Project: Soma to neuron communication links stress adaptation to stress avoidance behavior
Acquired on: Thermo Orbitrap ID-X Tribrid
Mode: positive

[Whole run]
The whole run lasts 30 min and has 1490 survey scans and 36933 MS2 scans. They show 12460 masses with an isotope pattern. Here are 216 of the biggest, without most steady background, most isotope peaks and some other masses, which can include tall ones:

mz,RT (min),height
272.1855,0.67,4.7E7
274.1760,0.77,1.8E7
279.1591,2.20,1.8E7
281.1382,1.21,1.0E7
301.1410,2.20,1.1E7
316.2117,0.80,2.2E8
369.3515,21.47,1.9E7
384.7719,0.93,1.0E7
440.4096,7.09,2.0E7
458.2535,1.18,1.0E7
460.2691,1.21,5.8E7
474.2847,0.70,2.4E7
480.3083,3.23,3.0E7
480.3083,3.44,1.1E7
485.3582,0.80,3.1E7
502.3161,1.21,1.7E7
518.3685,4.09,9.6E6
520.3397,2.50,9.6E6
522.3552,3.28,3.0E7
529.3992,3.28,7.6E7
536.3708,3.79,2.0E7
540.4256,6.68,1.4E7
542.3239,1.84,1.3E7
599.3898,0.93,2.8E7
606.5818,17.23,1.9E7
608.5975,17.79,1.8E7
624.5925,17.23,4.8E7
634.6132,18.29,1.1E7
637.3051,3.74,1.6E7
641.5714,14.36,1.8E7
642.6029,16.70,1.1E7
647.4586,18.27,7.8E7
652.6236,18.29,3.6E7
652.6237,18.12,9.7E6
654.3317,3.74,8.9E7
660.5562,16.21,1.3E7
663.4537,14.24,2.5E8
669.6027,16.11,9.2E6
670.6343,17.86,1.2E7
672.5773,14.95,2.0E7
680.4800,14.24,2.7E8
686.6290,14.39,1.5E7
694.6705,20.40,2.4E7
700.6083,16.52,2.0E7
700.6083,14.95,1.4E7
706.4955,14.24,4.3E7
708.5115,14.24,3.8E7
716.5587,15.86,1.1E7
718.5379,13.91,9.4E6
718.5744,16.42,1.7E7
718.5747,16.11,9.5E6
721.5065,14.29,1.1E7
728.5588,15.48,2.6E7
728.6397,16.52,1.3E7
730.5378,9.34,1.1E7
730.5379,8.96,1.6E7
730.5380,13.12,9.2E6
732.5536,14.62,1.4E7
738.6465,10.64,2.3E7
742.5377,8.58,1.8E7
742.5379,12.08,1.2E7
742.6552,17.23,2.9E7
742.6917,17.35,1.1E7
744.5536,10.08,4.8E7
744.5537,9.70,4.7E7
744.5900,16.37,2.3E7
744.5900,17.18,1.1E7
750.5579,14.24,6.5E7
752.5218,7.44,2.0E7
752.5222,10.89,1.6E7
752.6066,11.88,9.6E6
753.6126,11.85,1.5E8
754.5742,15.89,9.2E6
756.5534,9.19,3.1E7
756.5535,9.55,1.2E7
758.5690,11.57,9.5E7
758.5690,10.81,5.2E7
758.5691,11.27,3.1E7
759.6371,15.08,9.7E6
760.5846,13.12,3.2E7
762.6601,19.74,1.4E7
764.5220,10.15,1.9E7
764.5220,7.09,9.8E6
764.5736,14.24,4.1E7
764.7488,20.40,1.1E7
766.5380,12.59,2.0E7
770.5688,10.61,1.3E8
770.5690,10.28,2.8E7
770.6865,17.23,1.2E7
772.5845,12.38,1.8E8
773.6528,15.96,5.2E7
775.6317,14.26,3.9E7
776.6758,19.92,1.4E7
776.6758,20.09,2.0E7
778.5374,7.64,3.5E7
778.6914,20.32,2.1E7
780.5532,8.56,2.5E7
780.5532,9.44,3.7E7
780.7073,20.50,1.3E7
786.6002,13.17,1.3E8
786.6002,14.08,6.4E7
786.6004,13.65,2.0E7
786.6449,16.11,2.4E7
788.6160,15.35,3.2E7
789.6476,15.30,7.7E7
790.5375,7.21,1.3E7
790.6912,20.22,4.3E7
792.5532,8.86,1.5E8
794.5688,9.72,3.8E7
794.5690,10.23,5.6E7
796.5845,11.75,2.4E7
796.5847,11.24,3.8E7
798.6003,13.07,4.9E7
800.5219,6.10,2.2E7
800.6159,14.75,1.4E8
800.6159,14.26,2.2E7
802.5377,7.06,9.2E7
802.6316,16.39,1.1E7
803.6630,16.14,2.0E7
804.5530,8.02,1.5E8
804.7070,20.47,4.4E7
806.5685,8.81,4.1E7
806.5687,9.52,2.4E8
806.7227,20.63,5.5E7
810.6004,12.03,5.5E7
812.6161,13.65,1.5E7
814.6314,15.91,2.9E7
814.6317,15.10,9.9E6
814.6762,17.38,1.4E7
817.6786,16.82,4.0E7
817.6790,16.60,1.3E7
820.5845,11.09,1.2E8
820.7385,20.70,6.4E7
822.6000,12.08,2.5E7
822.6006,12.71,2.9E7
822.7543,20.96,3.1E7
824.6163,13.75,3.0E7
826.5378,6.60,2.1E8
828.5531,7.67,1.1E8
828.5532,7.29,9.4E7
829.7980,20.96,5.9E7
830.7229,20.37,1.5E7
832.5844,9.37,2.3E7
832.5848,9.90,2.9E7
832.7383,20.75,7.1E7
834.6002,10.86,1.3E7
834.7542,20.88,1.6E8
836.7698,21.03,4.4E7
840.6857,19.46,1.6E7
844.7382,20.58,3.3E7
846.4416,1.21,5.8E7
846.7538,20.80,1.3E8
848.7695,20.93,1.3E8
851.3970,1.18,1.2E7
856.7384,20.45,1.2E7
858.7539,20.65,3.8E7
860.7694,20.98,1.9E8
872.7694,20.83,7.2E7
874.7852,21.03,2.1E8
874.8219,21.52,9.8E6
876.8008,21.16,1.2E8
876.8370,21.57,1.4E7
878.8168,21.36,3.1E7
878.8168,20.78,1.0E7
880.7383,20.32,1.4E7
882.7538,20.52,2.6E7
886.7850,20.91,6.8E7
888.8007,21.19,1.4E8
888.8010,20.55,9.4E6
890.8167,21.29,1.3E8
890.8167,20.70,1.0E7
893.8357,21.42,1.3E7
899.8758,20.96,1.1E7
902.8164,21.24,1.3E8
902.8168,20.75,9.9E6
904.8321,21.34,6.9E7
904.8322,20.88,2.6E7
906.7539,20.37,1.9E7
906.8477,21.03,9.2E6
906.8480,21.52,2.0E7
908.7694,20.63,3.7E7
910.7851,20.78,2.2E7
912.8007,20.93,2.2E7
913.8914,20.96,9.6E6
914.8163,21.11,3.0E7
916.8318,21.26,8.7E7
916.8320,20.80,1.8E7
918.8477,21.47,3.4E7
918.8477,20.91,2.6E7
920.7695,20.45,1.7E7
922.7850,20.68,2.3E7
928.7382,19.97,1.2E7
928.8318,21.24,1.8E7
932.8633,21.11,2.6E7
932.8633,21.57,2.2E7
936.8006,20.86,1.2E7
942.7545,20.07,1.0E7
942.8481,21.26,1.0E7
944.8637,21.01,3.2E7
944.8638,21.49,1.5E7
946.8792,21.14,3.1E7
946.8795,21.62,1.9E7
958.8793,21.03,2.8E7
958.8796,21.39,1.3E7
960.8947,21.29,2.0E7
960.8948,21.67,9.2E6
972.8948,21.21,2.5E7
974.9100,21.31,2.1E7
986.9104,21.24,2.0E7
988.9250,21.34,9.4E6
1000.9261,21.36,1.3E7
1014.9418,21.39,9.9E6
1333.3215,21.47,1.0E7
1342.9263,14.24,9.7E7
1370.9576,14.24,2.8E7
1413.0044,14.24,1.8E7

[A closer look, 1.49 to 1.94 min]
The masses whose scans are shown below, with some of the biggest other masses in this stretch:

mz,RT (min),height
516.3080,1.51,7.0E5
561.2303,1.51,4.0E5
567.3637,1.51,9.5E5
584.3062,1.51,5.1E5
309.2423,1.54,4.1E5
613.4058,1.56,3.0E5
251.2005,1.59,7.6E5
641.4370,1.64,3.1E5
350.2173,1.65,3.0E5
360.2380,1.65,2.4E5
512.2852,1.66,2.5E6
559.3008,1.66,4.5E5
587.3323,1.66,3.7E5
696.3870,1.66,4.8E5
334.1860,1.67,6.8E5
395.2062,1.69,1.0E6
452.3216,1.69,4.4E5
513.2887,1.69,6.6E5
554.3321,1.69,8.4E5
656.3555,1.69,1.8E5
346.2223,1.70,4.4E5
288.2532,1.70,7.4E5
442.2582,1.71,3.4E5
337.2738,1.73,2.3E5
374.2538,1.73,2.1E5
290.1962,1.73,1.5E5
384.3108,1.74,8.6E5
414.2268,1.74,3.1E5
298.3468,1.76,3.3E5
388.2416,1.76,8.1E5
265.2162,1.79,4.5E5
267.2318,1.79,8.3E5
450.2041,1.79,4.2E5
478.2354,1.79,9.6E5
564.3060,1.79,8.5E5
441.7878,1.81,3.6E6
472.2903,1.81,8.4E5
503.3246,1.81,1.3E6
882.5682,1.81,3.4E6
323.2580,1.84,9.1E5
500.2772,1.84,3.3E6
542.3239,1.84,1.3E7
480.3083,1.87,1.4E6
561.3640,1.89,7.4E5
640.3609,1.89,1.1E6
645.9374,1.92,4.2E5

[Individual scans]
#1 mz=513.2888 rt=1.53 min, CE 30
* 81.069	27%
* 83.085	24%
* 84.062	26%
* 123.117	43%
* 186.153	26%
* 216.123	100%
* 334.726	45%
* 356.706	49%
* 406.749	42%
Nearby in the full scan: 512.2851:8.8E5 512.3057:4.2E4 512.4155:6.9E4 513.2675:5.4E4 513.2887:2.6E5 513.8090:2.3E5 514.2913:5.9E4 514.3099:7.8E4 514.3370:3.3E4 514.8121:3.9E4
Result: Ion formula probably C26H42NO9+. The selected precursor is its M+1 isotope peak. Estimated probability 0.80. The spectrum may be mixed.

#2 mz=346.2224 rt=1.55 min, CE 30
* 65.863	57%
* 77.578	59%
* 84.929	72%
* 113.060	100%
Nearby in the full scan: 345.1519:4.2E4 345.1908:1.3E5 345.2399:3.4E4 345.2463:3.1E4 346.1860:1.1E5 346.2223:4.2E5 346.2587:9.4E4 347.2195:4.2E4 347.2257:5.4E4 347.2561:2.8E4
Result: Ion formula probably C17H32NO6+. A better scan would help confirm this. Some main peaks are unassigned, so the spectrum may be mixed.

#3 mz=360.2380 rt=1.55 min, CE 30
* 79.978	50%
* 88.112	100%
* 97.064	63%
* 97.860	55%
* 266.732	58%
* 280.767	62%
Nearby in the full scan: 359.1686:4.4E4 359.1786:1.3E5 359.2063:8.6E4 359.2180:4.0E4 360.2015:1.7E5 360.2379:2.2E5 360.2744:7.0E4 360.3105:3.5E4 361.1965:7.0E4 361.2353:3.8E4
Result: Ion formula probably C18H34NO6+. A better scan would help confirm this. The spectrum may be mixed.

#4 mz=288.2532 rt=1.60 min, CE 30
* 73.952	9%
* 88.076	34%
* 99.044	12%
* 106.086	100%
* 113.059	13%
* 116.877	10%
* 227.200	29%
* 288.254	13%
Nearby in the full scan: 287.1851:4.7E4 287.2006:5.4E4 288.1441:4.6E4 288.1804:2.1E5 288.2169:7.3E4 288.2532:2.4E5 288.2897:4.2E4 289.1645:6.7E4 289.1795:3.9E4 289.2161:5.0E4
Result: Lauryl diethanolamide, CCCCCCCCCCCC(=O)N(CCO)CCO or a close isomer (C16H33NO3, [M+H]+). Estimated probability 0.97. Likely class: Fatty Acyls.
Chance of each structure for C16H33NO3 [M+H]+: 0.16 Lauryl diethanolamide, CCCCCCCCCCCC(=O)N(CCO)CCO | 0.84 not listed
Peak assignments: 88.076: C4H10NO+ | 99.044: C5H7O2+ | 106.086: C4H12NO2+ | 113.059: C6H9O2+ | 227.200: C14H27O2+ loss of C2H7NO | 288.254: C16H34NO3+ precursor

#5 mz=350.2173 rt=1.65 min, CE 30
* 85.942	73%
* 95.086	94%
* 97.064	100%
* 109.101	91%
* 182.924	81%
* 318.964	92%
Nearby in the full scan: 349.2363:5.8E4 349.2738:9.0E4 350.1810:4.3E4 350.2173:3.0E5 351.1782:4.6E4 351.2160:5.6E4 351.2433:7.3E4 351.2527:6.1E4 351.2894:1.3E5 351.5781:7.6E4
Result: Ion formula probably C16H32NO7+. Another ion of the same compound would help confirm this. Estimated probability 0.65.
Peak assignments: 95.086: C7H11+ | 97.064: C6H9O+ | 109.101: C8H13+

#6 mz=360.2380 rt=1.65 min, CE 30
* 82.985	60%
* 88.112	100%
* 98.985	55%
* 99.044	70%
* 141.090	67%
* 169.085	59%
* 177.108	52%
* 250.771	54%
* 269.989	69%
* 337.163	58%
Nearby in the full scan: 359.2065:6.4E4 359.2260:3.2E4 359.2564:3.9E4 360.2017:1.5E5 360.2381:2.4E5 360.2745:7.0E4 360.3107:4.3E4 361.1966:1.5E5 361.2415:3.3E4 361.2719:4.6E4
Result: Ion formula C18H34NO6+; adduct and structure open. A better scan would help confirm this. Some main peaks are unassigned, so the spectrum may be mixed. The spectrum may be mixed.

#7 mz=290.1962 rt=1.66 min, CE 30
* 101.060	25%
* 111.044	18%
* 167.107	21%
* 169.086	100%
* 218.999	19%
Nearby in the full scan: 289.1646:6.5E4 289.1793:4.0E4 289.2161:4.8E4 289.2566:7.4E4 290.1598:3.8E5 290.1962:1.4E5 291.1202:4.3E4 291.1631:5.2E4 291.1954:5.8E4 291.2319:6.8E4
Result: Ion formula probably C14H28NO5+. A better scan would help confirm this. Some main peaks are unassigned, so the spectrum may be mixed. The spectrum may be mixed.

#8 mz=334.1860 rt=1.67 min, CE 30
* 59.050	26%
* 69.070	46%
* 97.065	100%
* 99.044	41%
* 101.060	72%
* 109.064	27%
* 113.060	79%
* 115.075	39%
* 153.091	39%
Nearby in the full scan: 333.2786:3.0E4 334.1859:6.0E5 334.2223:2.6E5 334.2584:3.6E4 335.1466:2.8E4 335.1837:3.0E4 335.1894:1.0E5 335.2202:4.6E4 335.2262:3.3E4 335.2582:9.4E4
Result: Ion formula C15H28NO7+; adduct and structure open. Estimated probability 0.97.
Peak assignments: 59.050: C3H7O+ | 69.070: C5H9+ | 97.065: C6H9O+ | 99.044: C5H7O2+ | 101.060: C5H9O2+ | 109.064: C7H9O+ | 113.060: C6H9O2+ | 115.075: C6H11O2+ | 153.091: C9H13O2+

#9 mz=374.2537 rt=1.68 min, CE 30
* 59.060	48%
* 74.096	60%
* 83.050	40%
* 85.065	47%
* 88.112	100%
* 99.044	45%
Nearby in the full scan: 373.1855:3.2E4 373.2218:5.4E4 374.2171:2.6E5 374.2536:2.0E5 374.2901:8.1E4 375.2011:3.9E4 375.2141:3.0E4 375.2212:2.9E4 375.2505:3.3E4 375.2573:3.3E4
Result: Ion formula C19H36NO6+; adduct and structure open. A better scan would help confirm this. Estimated probability 0.92. The spectrum may be mixed.
Peak assignments: 74.096: C4H12N+ | 83.050: C5H7O+ | 85.065: C5H9O+ | 88.112: C5H14N+ | 99.044: C5H7O2+

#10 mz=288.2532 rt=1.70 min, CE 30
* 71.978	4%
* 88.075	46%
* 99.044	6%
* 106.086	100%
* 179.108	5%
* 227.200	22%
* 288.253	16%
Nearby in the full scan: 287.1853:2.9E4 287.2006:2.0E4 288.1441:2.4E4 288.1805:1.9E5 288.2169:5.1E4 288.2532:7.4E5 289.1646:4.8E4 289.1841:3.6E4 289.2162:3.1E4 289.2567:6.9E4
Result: Lauryl diethanolamide, CCCCCCCCCCCC(=O)N(CCO)CCO or a close isomer (C16H33NO3, [M+H]+). Estimated probability 0.99. Likely class: Fatty Acyls.
Chance of each structure for C16H33NO3 [M+H]+: 0.16 Lauryl diethanolamide, CCCCCCCCCCCC(=O)N(CCO)CCO | 0.84 not listed
Peak assignments: 88.075: C4H10NO+ | 99.044: C5H7O2+ | 106.086: C4H12NO2+ | 227.200: C14H27O2+ loss of C2H7NO | 288.253: C16H34NO3+ precursor

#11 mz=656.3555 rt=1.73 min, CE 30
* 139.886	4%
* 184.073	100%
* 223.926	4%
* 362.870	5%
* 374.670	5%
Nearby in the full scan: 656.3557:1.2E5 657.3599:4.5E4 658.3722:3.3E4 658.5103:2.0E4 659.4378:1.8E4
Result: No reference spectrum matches. Tentative formulas, best first: C33H55NO10P+, score 0.37.

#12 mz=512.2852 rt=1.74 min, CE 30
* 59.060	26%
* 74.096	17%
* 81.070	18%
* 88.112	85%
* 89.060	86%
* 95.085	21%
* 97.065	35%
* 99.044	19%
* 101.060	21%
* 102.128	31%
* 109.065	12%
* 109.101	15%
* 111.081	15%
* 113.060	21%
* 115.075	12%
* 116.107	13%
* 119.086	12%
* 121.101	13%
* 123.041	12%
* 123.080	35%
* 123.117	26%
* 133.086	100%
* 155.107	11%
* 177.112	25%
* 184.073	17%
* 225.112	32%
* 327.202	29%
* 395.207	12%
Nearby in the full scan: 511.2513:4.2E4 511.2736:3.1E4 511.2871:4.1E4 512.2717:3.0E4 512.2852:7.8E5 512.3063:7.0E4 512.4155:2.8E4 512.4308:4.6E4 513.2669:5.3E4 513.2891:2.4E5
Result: Ion formula probably C26H42NO9+. Estimated probability 0.81.
Peak assignments: 81.070: C6H9+ | 89.060: C4H9O2+ | 95.085: C7H11+ | 97.065: C6H9O+ | 99.044: C5H7O2+ | 101.060: C5H9O2+ | 109.065: C7H9O+ | 109.101: C8H13+ | 111.081: C7H11O+ | 113.060: C6H9O2+ | 115.075: C6H11O2+ | 119.086: C9H11+ | 121.101: C9H13+ | 123.080: C8H11O+ | 123.117: C9H15+ | 133.086: C6H13O3+ | 155.107: C9H15O2+ | 177.112: C8H17O4+ | 225.112: C12H17O4+ | 395.207: C24H29NO4+•

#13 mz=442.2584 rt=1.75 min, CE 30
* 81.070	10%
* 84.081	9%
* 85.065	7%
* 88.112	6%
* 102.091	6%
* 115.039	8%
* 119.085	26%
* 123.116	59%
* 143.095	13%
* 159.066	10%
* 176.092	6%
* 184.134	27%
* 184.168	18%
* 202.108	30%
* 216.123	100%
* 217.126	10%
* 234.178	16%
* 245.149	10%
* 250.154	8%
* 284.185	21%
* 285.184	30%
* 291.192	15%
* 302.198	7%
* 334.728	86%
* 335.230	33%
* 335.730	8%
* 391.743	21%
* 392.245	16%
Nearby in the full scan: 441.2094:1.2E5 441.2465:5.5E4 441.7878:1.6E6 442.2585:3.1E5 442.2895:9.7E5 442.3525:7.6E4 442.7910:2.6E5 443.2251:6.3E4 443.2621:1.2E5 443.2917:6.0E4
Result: Ion formula probably C26H36NO5+. Another ion of the same compound would help confirm this. Estimated probability 0.66. The spectrum may be mixed.
Peak assignments: 81.070: C6H9+ | 84.081: C5H10N+ | 85.065: C5H9O+ | 88.112: C5H14N+ | 102.091: C5H12NO+ | 115.039: C5H7O3+ | 119.085: C9H11+ | 123.116: C9H15+ | 159.066: C7H11O4+ | 176.092: C7H14NO4+ | 184.134: C10H18NO2+ | 184.168: C11H22NO+ | 202.108: C9H16NO4+ | 216.123: C10H18NO4+ | 284.185: C15H26NO4+ | 285.184: C19H25O2+

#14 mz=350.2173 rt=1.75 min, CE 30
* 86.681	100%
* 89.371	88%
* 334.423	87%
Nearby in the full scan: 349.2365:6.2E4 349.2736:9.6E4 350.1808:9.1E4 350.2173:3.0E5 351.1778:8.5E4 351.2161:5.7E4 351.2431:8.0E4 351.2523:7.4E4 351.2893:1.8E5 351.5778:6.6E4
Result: Ion formula C16H32NO7+; adduct and structure open. A better scan would help confirm this. Some main peaks are unassigned, so the spectrum may be mixed.

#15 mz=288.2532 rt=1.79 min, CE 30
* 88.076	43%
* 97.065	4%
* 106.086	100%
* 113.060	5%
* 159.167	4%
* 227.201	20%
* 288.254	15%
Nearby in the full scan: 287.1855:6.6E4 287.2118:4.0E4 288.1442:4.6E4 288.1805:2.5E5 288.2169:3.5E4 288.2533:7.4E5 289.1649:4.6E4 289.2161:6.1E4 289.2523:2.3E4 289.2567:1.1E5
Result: Lauryl diethanolamide, CCCCCCCCCCCC(=O)N(CCO)CCO or a close isomer (C16H33NO3, [M+H]+). Estimated probability 0.99. Likely class: Fatty Acyls.
Chance of each structure for C16H33NO3 [M+H]+: 0.16 Lauryl diethanolamide, CCCCCCCCCCCC(=O)N(CCO)CCO | 0.84 not listed
Peak assignments: 88.076: C4H10NO+ | 97.065: C6H9O+ | 106.086: C4H12NO2+ | 113.060: C6H9O2+ | 288.254: C16H34NO3+ precursor

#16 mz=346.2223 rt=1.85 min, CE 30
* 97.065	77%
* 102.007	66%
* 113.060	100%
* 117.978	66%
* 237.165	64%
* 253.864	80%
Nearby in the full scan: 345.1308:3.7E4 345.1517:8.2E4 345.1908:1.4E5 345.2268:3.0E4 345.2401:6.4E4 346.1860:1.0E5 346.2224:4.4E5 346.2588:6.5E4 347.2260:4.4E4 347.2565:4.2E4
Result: Ion formula probably C17H32NO6+. A better scan would help confirm this. Estimated probability 0.72.
Peak assignments: 97.065: C6H9O+ | 113.060: C6H9O2+ | 117.978: C2NO5+

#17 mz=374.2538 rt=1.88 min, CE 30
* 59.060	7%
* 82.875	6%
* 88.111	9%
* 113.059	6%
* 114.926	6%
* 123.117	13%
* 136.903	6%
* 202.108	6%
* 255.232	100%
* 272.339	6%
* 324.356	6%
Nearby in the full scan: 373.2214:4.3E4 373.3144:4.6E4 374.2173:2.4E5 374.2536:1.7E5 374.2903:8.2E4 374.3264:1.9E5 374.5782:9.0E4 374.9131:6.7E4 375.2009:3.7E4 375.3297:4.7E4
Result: Ion formula probably C19H36NO6+. Estimated probability 0.60. The spectrum may be mixed.
Peak assignments: 88.111: C5H14N+ | 113.059: C6H9O2+ | 123.117: C9H15+ | 202.108: C9H16NO4+ | 255.232: C16H31O2+

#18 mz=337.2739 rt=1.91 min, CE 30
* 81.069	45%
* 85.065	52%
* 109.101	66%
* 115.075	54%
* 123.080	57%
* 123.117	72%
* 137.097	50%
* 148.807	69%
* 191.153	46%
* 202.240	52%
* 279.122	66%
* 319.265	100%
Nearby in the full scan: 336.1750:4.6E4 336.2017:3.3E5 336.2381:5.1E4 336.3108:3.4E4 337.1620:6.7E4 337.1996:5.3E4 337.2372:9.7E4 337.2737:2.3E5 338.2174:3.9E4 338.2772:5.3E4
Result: Ion formula probably C21H37O3+. The spectrum may be mixed.

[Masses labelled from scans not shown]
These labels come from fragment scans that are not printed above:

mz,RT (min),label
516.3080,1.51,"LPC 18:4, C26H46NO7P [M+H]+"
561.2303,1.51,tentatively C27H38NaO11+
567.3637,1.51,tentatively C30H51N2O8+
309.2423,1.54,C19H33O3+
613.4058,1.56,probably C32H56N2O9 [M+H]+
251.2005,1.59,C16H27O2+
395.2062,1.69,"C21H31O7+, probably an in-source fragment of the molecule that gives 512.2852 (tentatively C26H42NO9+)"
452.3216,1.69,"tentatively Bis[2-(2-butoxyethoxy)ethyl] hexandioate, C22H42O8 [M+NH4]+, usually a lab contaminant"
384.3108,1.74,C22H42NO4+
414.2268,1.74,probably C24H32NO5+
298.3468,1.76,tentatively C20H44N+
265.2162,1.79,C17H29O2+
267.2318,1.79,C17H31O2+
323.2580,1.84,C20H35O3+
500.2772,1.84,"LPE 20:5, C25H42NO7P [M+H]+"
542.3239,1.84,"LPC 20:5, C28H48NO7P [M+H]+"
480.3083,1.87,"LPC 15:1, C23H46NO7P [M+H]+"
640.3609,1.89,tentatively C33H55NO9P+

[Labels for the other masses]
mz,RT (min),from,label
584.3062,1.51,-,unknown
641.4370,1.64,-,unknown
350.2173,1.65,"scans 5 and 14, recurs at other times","tentatively C16H32NO7+ (perhaps background, or a peak's tail)"
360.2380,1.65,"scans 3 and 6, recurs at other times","tentatively C18H34NO6+ (the spectrum may be mixed) (perhaps background, or a peak's tail)"
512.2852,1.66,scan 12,tentatively C26H42NO9+
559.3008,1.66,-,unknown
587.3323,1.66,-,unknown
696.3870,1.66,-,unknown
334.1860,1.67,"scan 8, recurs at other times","C15H28NO7+ (perhaps background, or a peak's tail)"
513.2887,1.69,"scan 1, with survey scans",probably an isotope peak of 512.2852
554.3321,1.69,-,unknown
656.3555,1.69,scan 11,unknown
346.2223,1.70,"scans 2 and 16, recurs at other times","tentatively C17H32NO6+ (the spectrum may be mixed) (perhaps background, or a peak's tail)"
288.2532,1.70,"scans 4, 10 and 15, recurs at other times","Lauryl diethanolamide or an isomer, C16H33NO3 [M+H]+, usually a lab contaminant (perhaps background, or a peak's tail)"
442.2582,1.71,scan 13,tentatively C26H36NO5+ (the spectrum may be mixed)
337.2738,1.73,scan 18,tentatively C21H37O3+ (the spectrum may be mixed)
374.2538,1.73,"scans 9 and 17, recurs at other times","probably C19H36NO6+ (the spectrum may be mixed) (perhaps background, or a peak's tail)"
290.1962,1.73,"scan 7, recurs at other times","tentatively C14H28NO5+ (the spectrum may be mixed) (perhaps background, or a peak's tail)"
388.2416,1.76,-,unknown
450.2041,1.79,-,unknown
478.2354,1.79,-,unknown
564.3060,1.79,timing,probably [M+Na]+ of the molecule that gives 542.3239 (LPC 20:5)
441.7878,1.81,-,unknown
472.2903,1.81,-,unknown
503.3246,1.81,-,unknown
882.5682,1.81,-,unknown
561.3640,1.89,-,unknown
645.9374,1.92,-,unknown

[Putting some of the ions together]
- At 1.84 min, 2 masses probably come from one molecule, LPC 20:5 (C28H48NO7P): 542.3239 [M+H]+ and 564.3060 [M+Na]+.